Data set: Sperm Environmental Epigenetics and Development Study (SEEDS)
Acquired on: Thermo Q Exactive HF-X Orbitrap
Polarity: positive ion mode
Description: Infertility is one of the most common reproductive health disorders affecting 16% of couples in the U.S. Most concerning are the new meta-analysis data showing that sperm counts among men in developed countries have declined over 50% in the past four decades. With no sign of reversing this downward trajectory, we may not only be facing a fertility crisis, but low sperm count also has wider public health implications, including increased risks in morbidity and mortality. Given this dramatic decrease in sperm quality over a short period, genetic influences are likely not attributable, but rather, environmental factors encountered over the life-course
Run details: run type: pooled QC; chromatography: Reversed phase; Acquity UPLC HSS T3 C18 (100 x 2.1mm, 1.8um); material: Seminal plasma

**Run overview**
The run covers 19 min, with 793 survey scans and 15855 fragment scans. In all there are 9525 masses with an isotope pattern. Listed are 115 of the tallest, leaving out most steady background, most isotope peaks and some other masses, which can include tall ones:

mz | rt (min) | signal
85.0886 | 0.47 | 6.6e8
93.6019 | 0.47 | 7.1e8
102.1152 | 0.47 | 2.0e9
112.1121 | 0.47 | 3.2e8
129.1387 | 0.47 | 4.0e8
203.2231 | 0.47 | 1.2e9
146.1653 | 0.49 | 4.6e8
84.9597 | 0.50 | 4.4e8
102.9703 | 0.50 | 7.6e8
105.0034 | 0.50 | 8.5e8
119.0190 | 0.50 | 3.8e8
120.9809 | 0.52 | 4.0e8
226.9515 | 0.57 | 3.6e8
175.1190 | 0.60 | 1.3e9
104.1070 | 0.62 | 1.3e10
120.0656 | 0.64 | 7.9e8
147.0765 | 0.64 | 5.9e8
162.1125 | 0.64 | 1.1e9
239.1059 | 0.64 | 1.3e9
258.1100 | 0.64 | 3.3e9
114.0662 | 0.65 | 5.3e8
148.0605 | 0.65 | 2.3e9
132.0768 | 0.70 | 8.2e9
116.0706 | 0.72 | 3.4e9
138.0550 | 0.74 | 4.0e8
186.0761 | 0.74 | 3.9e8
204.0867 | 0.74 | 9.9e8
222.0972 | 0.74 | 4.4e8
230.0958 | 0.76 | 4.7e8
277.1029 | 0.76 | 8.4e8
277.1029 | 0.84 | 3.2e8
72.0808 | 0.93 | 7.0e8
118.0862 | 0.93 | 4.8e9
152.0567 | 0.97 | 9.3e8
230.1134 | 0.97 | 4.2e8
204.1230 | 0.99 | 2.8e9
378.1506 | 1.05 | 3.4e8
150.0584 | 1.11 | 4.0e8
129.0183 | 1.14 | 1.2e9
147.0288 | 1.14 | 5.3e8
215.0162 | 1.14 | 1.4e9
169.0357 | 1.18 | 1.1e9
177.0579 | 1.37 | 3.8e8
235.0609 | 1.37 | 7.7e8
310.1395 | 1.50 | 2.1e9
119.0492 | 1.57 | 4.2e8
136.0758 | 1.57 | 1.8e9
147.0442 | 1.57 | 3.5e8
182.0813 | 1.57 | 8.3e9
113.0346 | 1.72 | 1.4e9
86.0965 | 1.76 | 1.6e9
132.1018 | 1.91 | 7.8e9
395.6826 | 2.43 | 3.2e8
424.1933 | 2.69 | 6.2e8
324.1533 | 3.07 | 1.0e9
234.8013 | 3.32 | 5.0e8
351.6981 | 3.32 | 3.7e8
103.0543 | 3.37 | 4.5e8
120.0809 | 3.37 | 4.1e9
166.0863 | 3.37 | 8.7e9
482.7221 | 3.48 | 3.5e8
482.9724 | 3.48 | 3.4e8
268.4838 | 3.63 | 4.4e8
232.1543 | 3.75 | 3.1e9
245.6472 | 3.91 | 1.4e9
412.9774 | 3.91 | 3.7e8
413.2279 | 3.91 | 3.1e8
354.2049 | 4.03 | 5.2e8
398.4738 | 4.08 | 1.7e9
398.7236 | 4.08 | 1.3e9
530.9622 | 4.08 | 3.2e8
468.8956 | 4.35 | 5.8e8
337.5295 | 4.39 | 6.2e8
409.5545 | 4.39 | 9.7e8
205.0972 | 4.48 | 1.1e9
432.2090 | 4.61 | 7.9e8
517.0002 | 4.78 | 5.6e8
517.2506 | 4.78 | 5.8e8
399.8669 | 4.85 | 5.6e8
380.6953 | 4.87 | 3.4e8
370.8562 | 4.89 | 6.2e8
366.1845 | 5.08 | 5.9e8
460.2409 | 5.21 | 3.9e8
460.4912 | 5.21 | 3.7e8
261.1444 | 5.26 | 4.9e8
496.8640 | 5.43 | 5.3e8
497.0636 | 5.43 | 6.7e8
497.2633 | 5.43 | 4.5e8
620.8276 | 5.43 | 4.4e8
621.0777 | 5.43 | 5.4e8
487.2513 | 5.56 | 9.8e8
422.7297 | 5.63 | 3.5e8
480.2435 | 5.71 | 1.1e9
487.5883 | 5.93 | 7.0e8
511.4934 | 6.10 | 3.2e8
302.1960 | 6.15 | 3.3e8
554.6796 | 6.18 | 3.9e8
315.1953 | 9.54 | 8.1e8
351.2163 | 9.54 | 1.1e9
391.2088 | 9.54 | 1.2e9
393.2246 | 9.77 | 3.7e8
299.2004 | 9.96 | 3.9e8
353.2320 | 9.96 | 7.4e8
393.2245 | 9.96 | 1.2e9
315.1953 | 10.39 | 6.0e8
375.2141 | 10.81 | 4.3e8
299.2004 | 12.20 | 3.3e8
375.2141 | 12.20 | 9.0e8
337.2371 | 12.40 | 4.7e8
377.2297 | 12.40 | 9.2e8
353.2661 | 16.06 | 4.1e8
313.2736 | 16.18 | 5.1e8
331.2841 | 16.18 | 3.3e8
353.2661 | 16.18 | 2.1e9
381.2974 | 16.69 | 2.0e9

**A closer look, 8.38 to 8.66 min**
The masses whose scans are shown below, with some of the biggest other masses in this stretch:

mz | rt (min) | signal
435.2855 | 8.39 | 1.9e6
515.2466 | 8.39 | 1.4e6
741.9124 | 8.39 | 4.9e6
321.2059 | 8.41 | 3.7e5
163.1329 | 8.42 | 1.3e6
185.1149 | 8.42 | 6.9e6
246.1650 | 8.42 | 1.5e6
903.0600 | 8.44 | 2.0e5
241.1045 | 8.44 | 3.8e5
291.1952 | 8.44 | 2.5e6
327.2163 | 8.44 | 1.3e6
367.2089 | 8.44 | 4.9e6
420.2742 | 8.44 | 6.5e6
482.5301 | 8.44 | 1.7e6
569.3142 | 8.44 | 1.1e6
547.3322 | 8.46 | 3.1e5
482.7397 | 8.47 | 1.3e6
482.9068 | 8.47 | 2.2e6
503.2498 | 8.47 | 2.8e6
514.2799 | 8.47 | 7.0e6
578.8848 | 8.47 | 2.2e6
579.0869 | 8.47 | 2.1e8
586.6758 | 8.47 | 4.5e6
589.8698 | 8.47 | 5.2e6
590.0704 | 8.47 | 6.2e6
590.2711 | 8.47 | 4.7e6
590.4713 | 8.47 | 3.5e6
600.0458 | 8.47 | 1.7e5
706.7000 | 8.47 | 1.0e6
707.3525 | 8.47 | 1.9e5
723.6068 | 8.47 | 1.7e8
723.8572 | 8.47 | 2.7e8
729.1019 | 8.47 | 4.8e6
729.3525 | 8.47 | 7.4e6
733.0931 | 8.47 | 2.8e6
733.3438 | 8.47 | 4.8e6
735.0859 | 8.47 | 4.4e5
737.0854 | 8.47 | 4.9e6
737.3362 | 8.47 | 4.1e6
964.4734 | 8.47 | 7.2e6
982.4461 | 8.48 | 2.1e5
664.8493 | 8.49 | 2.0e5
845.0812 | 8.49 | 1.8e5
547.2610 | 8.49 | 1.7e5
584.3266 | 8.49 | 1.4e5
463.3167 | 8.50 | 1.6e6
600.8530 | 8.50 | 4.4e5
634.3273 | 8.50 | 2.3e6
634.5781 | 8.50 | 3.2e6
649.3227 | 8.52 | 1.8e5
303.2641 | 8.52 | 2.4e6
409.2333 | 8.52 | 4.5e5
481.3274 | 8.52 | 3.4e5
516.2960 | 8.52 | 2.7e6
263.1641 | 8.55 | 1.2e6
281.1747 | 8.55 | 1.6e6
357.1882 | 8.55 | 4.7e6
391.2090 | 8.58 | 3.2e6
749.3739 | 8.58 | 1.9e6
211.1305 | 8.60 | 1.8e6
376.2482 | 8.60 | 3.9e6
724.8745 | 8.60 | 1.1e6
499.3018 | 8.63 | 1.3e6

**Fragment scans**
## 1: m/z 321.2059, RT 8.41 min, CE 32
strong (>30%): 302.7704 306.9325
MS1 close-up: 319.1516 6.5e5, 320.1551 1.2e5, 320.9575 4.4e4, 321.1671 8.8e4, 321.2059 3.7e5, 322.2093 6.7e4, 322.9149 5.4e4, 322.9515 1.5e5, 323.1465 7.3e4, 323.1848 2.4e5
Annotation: Tentative composition C19H29O4+. This scan alone may not settle the call.

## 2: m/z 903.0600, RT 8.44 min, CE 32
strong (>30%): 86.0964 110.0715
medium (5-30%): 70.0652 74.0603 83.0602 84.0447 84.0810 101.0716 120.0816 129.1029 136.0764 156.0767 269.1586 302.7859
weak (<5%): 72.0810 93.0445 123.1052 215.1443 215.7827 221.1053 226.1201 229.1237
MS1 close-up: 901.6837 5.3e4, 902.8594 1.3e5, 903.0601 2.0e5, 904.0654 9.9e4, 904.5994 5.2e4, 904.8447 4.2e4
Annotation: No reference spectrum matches. Formula: undetermined. Small ions: 156.0767 C6H10N3O2+, 136.0764 C8H10NO+, 129.1029 C6H13N2O+, 110.0715 C5H8N3+, 101.0716 C4H9N2O+, 86.0964 C5H12N+, 84.0810 C5H10N+, 84.0447 C4H6NO+, 83.0602 C4H7N2+, 74.0603 C3H8NO+, 70.0652 C4H8N+. Often a marker: 110.0715 (histidine immonium), 86.0964 (leucine or isoleucine immonium); isomers are possible.

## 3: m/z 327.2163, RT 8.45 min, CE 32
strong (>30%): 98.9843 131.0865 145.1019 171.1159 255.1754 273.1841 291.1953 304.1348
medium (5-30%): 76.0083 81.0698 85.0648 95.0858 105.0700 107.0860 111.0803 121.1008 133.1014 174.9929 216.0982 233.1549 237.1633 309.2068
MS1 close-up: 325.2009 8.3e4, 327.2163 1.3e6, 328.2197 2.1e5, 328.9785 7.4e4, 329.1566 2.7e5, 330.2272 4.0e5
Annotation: Tentative composition C18H31O5+.

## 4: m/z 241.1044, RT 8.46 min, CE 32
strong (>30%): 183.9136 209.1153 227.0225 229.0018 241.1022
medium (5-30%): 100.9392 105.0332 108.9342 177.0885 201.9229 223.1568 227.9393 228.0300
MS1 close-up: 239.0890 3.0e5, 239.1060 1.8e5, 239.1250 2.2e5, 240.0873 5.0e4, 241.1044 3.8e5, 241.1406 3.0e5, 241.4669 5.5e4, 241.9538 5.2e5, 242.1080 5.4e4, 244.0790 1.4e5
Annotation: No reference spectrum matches. Formula: undetermined. Mass differences fit CH2O2 + H2O to 177.0885.

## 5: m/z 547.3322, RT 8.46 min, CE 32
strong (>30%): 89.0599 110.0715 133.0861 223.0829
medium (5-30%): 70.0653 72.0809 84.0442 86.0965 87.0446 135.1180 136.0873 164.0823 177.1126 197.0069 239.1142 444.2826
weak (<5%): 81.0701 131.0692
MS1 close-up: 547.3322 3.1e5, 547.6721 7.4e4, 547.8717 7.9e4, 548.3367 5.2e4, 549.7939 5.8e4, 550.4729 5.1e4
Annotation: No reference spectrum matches. Formula: undetermined. Small ions: 136.0873 C7H10N3+, 133.0861 C6H13O3+, 110.0715 C5H8N3+, 89.0599 C4H9O2+, 87.0446 C4H7O2+, 86.0965 C5H12N+, 84.0442 C4H6NO+, 72.0809 C4H10N+, 70.0653 C4H8N+. Often a marker: 133.0861 (polyethylene glycol unit), 110.0715 (histidine immonium), 89.0599 (polyethylene glycol unit); isomers are possible.

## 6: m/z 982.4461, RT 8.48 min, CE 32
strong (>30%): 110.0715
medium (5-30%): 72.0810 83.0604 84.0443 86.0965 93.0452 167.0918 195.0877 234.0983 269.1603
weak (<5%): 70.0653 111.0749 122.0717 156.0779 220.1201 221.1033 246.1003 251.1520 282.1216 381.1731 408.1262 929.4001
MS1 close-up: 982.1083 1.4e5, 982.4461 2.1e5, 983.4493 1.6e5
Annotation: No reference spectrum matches. Formula: undetermined. Small ions: 167.0918 C6H15O5+, 110.0715 C5H8N3+, 93.0452 C5H5N2+, 86.0965 C5H12N+, 84.0443 C4H6NO+, 83.0604 C4H7N2+, 72.0810 C4H10N+. Often a marker: 110.0715 (histidine immonium), 86.0965 (leucine or isoleucine immonium); isomers are possible.

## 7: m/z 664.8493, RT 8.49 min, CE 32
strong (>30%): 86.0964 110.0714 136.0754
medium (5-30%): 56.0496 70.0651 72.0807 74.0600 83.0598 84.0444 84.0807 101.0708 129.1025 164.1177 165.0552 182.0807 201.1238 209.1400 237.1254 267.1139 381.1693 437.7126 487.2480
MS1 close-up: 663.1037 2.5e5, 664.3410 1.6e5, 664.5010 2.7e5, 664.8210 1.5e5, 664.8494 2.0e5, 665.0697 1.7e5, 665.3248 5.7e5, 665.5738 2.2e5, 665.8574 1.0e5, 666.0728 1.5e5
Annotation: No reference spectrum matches. Formula: undetermined. Small ions: 136.0754 C8H10NO+, 129.1025 C6H13N2O+, 110.0714 C5H8N3+, 101.0708 C4H9N2O+, 86.0964 C5H12N+, 84.0807 C5H10N+, 84.0444 C4H6NO+, 74.0600 C3H8NO+, 72.0807 C4H10N+, 70.0651 C4H8N+, 56.0496 C3H6N+. Often a marker: 136.0754 (tyrosine immonium), 110.0714 (histidine immonium), 86.0964 (leucine or isoleucine immonium); isomers are possible. The spectrum may be mixed.

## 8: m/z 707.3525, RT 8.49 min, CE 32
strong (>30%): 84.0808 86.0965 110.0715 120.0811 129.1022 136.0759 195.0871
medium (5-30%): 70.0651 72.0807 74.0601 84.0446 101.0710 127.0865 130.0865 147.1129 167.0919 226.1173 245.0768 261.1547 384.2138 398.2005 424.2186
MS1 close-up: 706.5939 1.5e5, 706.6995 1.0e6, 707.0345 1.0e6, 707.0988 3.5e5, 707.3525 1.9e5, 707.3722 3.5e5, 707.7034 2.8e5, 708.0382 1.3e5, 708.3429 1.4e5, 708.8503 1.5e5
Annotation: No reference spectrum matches. Formula: undetermined. Small ions: 167.0919 C6H15O5+, 147.1129 C6H15N2O2+, 136.0759 C8H10NO+, 130.0865 C6H12NO2+, 129.1022 C6H13N2O+, 127.0865 C6H11N2O+, 120.0811 C8H10N+, 110.0715 C5H8N3+, 101.0710 C4H9N2O+, 86.0965 C5H12N+, 84.0808 C5H10N+, 84.0446 C4H6NO+, 74.0601 C3H8NO+, 72.0807 C4H10N+, 70.0651 C4H8N+. Often a marker: 136.0759 (tyrosine immonium), 120.0811 (phenylalanine immonium), 110.0715 (histidine immonium); isomers are possible. The spectrum may be mixed.

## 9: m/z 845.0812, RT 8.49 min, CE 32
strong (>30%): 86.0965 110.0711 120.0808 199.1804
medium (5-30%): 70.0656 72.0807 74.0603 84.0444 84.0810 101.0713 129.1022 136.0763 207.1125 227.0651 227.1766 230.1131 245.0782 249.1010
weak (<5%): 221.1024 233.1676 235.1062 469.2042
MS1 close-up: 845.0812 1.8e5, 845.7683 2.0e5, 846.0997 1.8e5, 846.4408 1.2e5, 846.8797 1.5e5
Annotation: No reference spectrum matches. Formula: undetermined. Small ions: 136.0763 C8H10NO+, 129.1022 C6H13N2O+, 120.0808 C8H10N+, 110.0711 C5H8N3+, 101.0713 C4H9N2O+, 86.0965 C5H12N+, 84.0810 C5H10N+, 84.0444 C4H6NO+, 74.0603 C3H8NO+, 72.0807 C4H10N+, 70.0656 C4H8N+. Often a marker: 120.0808 (phenylalanine immonium), 110.0711 (histidine immonium), 86.0965 (leucine or isoleucine immonium); isomers are possible. The spectrum may be mixed.

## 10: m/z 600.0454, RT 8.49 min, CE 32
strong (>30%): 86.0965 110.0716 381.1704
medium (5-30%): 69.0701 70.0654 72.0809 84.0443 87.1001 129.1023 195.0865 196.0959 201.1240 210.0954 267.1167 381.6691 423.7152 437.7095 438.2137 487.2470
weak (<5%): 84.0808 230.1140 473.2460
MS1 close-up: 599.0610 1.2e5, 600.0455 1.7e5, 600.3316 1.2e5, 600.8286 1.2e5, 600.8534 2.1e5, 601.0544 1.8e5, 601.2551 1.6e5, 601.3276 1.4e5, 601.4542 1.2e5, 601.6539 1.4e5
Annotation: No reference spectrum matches. Formula: undetermined. Small ions: 129.1023 C6H13N2O+, 110.0716 C5H8N3+, 86.0965 C5H12N+, 84.0443 C4H6NO+, 72.0809 C4H10N+, 70.0654 C4H8N+, 69.0701 C5H9+. Often a marker: 110.0716 (histidine immonium), 86.0965 (leucine or isoleucine immonium); isomers are possible. The spectrum may be mixed.

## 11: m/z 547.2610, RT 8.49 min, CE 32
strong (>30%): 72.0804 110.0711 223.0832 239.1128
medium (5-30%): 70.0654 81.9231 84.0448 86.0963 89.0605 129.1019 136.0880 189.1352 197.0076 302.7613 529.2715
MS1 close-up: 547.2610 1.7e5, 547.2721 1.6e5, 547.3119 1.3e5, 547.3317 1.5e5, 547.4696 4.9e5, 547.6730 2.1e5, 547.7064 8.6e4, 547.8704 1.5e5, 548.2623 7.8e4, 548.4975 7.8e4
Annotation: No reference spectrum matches. Formula candidates: C23H39N4O11+ 0.32. Small ions: 110.0711 C5H8N3+, 86.0963 C5H12N+, 84.0448 C4H6NO+, 72.0804 C4H10N+, 70.0654 C4H8N+. Often a marker: 110.0711 (histidine immonium), 86.0963 (leucine or isoleucine immonium), 70.0654 (proline immonium); isomers are possible. The spectrum may be mixed.

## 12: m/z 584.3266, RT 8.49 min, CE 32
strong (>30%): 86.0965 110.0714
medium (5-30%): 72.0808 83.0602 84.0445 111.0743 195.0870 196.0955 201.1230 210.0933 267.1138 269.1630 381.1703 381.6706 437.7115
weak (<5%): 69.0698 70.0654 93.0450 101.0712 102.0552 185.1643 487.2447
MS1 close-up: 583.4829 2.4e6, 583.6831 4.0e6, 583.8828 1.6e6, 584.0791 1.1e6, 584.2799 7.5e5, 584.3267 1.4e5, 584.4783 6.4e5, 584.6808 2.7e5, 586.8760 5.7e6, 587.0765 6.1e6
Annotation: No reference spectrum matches. Formula: undetermined. Small ions: 110.0714 C5H8N3+, 86.0965 C5H12N+, 84.0445 C4H6NO+, 83.0602 C4H7N2+, 72.0808 C4H10N+. Often a marker: 110.0714 (histidine immonium), 86.0965 (leucine or isoleucine immonium); isomers are possible. The spectrum may be mixed.

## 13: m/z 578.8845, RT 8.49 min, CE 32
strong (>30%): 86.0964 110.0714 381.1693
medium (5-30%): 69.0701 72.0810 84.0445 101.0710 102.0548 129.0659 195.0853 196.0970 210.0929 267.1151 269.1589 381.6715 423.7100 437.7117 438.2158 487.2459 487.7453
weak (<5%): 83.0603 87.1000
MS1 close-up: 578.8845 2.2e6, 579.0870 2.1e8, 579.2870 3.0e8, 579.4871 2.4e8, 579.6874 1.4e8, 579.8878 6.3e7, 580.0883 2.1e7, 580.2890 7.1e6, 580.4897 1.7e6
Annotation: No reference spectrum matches. Formula: undetermined. Small ions: 129.0659 C5H9N2O2+, 110.0714 C5H8N3+, 102.0548 C4H8NO2+, 101.0710 C4H9N2O+, 86.0964 C5H12N+, 84.0445 C4H6NO+, 72.0810 C4H10N+, 69.0701 C5H9+. Often a marker: 110.0714 (histidine immonium), 86.0964 (leucine or isoleucine immonium), 84.0445 (glutamate or glutamine fragment); isomers are possible. The spectrum may be mixed.

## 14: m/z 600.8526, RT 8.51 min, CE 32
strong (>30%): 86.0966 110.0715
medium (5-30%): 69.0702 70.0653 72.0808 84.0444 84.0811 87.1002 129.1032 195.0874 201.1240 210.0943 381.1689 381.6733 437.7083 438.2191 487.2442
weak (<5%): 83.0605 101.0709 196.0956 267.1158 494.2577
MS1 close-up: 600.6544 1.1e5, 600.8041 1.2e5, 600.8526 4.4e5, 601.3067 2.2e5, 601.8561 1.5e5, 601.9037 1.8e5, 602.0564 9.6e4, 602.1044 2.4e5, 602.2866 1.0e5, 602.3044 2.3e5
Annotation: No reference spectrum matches. Formula: undetermined. Small ions: 110.0715 C5H8N3+, 86.0966 C5H12N+, 84.0811 C5H10N+, 84.0444 C4H6NO+, 72.0808 C4H10N+, 70.0653 C4H8N+, 69.0702 C5H9+. Often a marker: 110.0715 (histidine immonium), 86.0966 (leucine or isoleucine immonium), 70.0653 (proline immonium); isomers are possible. The spectrum may be mixed.

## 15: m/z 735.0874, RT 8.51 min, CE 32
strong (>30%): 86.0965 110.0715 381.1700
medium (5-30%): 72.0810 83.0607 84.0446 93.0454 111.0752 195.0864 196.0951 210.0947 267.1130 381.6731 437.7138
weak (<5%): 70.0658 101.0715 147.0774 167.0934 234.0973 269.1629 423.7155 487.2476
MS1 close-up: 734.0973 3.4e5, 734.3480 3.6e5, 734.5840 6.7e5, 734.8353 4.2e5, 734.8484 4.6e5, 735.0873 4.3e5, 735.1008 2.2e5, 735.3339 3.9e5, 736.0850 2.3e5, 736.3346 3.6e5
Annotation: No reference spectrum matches. Formula: undetermined. Small ions: 110.0715 C5H8N3+, 86.0965 C5H12N+, 84.0446 C4H6NO+, 83.0607 C4H7N2+, 72.0810 C4H10N+. Often a marker: 110.0715 (histidine immonium), 86.0965 (leucine or isoleucine immonium); isomers are possible. The spectrum may be mixed.

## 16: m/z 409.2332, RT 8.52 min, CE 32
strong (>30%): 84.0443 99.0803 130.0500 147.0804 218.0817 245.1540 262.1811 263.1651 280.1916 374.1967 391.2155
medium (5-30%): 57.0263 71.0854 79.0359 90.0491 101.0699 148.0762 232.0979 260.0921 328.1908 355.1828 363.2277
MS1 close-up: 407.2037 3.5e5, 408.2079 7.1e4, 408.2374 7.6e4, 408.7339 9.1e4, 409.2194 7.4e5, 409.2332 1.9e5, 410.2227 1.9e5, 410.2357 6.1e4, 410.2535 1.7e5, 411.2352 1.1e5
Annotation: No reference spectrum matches. Formula: undetermined. Mass differences fit H2O + NH3 to 374.1967, C5H7NO3 to 280.1916. Small ions: 130.0500 C5H8NO3+, 99.0803 C6H11O+, 84.0443 C4H6NO+, 71.0854 C5H11+. Often a marker: 84.0443 (glutamate or glutamine fragment); isomers are possible. The spectrum may be mixed.

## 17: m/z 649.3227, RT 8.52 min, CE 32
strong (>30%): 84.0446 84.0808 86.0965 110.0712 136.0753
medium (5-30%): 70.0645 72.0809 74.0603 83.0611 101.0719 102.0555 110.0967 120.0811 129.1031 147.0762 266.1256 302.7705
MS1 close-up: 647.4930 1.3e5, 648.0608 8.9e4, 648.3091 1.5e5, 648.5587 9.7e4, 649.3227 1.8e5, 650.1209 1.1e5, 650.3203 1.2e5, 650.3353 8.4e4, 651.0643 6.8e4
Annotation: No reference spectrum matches. Formula: undetermined. Small ions: 147.0762 C5H11N2O3+, 120.0811 C8H10N+, 110.0967 C7H12N+, 110.0712 C5H8N3+, 102.0555 C4H8NO2+, 86.0965 C5H12N+, 84.0808 C5H10N+, 84.0446 C4H6NO+, 74.0603 C3H8NO+, 72.0809 C4H10N+. Often a marker: 120.0811 (phenylalanine immonium), 110.0712 (histidine immonium), 86.0965 (leucine or isoleucine immonium); isomers are possible.

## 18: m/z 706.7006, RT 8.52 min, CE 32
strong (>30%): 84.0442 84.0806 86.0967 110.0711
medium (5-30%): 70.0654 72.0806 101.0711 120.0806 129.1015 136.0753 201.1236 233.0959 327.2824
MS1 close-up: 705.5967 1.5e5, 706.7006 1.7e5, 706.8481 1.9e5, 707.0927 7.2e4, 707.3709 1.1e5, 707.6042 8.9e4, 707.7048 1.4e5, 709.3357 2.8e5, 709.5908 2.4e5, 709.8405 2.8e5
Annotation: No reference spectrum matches. Formula: undetermined. Small ions: 120.0806 C8H10N+, 110.0711 C5H8N3+, 101.0711 C4H9N2O+, 86.0967 C5H12N+, 84.0806 C5H10N+, 84.0442 C4H6NO+, 72.0806 C4H10N+, 70.0654 C4H8N+. Often a marker: 120.0806 (phenylalanine immonium), 110.0711 (histidine immonium), 86.0967 (leucine or isoleucine immonium); isomers are possible. The spectrum may be mixed.

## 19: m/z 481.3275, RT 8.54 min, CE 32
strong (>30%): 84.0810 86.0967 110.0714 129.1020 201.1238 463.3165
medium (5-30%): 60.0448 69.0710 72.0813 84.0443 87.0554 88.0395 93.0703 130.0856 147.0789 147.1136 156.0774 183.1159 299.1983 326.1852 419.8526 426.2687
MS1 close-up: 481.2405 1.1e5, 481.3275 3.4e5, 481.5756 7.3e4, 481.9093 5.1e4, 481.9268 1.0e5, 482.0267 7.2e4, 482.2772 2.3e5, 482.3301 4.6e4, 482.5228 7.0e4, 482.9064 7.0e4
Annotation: The ion is C26H45N2O6+. This scan alone may not settle the call. Estimated probability 0.95. The spectrum may be mixed.
Peak assignments: 60.0448 = C2H6NO+ | 72.0813 = C4H10N+ | 84.0443 = C4H6NO+ | 84.0810 = C5H10N+ | 86.0967 = C5H12N+ | 87.0554 = C3H7N2O+ | 88.0395 = C3H6NO2+ | 93.0703 = C7H9+ | 129.1020 = C6H13N2O+ | 130.0856 = C6H12NO2+ | 147.1136 = C6H15N2O2+ | 201.1238 = C9H17N2O3+ | 463.3165 = C26H43N2O5+ loss of H2O

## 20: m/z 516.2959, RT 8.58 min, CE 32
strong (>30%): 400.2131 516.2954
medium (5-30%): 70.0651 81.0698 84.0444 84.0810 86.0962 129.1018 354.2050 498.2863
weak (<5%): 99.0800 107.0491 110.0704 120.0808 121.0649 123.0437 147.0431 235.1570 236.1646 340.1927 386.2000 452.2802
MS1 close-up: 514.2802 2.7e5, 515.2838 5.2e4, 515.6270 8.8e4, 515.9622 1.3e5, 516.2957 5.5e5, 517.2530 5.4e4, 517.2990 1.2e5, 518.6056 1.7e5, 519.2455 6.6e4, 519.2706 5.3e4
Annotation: Ion C29H42NO7+, likely [M+H]+ of C29H41NO7; structure open. This scan alone may not settle the call. Estimated probability 0.73.
Peak assignments: 70.0651 = C4H8N+ | 81.0698 = C6H9+ | 84.0444 = C4H6NO+ | 84.0810 = C5H10N+ | 86.0962 = C5H12N+ | 99.0800 = C6H11O+ | 107.0491 = C7H7O+ | 120.0808 = C8H10N+ | 121.0649 = C8H9O+ | 123.0437 = C7H7O2+ | 235.1570 = C14H21NO2+• | 236.1646 = C14H22NO2+ | 354.2050 = C19H30O6+• | 400.2131 = C23H30NO5+ | 452.2802 = C28H38NO4+ loss of CH2O2 + H2O | 498.2863 = C29H40NO6+ loss of H2O | 516.2954 = precursor

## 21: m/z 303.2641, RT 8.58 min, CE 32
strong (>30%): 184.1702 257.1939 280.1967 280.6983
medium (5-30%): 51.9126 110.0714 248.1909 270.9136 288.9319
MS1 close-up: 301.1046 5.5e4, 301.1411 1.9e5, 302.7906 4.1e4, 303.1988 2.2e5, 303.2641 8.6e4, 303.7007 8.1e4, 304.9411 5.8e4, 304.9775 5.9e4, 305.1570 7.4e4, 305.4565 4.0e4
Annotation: Tentative composition C16H35N2O3+. This scan alone may not settle the call. Much of the strong signal is not assigned to this ion. The spectrum may be mixed.

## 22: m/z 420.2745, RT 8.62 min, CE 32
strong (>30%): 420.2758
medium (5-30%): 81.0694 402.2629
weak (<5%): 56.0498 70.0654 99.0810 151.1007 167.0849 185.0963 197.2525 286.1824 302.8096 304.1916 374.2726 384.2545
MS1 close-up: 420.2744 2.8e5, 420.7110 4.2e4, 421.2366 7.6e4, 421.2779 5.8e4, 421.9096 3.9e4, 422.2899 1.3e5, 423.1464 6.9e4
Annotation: Tentative composition C24H38NO5+. Estimated probability 0.61.
Peak assignments: 56.0498 = C3H6N+ | 70.0654 = C4H8N+ | 81.0694 = C6H9+ | 99.0810 = C6H11O+ | 167.0849 = C13H11+ | 185.0963 = C13H13O+ | 304.1916 = C18H26NO3+ | 384.2545 = C24H34NO3+ loss of 2 H2O | 402.2629 = C24H36NO4+ loss of H2O | 420.2758 = precursor

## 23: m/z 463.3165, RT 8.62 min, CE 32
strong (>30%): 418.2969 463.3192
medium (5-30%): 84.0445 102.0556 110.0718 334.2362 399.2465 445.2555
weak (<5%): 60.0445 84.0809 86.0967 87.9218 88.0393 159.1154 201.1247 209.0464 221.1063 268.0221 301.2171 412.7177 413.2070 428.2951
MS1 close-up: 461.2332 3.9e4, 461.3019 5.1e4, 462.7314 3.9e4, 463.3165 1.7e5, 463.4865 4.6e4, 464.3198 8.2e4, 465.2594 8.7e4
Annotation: Tentative composition C26H43N2O5+. This scan alone may not settle the call. Estimated probability 0.73.
Peak assignments: 60.0445 = C2H6NO+ | 84.0445 = C4H6NO+ | 84.0809 = C5H10N+ | 86.0967 = C5H12N+ | 88.0393 = C3H6NO2+ | 102.0556 = C4H8NO2+ | 301.2171 = C20H29O2+ | 418.2969 = C25H40NO4+ loss of CH3NO | 463.3192 = precursor

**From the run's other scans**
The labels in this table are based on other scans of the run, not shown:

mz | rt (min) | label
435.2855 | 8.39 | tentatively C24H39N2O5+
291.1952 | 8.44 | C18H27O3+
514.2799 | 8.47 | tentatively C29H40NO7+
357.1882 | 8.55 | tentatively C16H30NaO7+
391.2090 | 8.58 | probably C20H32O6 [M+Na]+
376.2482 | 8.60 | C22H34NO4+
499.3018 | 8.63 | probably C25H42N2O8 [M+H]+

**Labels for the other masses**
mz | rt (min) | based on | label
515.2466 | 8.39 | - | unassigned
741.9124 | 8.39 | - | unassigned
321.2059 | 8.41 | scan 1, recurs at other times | tentatively C19H29O4+ (perhaps background, or a peak's tail)
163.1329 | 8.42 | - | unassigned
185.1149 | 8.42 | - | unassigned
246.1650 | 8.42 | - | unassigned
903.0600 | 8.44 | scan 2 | unassigned
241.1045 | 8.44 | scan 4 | unassigned
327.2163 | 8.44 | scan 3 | tentatively C18H31O5+
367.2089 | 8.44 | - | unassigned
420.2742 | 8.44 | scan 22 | tentatively C24H38NO5+
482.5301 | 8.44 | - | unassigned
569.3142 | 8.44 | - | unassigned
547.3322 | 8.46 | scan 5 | unassigned
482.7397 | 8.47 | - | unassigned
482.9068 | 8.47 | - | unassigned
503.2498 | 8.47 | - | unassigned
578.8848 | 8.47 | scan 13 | unassigned
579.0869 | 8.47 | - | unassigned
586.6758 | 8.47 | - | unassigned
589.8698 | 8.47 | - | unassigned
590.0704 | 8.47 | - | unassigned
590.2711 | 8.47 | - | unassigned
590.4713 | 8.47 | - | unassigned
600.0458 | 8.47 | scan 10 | unassigned
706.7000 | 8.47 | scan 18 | unassigned
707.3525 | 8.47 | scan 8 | unassigned
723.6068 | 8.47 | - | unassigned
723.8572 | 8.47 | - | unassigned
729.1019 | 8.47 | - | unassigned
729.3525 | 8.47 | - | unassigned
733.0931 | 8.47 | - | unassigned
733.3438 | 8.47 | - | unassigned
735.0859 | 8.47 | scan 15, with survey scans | probably an isotope peak of 734.5841
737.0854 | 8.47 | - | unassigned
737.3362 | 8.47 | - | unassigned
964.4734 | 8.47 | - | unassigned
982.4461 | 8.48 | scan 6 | unassigned
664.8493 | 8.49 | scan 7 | unassigned
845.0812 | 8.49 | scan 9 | unassigned
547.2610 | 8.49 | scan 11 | unassigned
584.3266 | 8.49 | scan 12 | unassigned
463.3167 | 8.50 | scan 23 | tentatively C26H43N2O5+
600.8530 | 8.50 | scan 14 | unassigned
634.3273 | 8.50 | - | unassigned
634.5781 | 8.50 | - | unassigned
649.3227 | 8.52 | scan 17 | unassigned
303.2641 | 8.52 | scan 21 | tentatively C16H35N2O3+ (the spectrum may be mixed)
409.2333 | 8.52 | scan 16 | unassigned
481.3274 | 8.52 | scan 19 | probably C26H45N2O6+ (the spectrum may be mixed)
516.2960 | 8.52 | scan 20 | probably C29H41NO7 [M+H]+
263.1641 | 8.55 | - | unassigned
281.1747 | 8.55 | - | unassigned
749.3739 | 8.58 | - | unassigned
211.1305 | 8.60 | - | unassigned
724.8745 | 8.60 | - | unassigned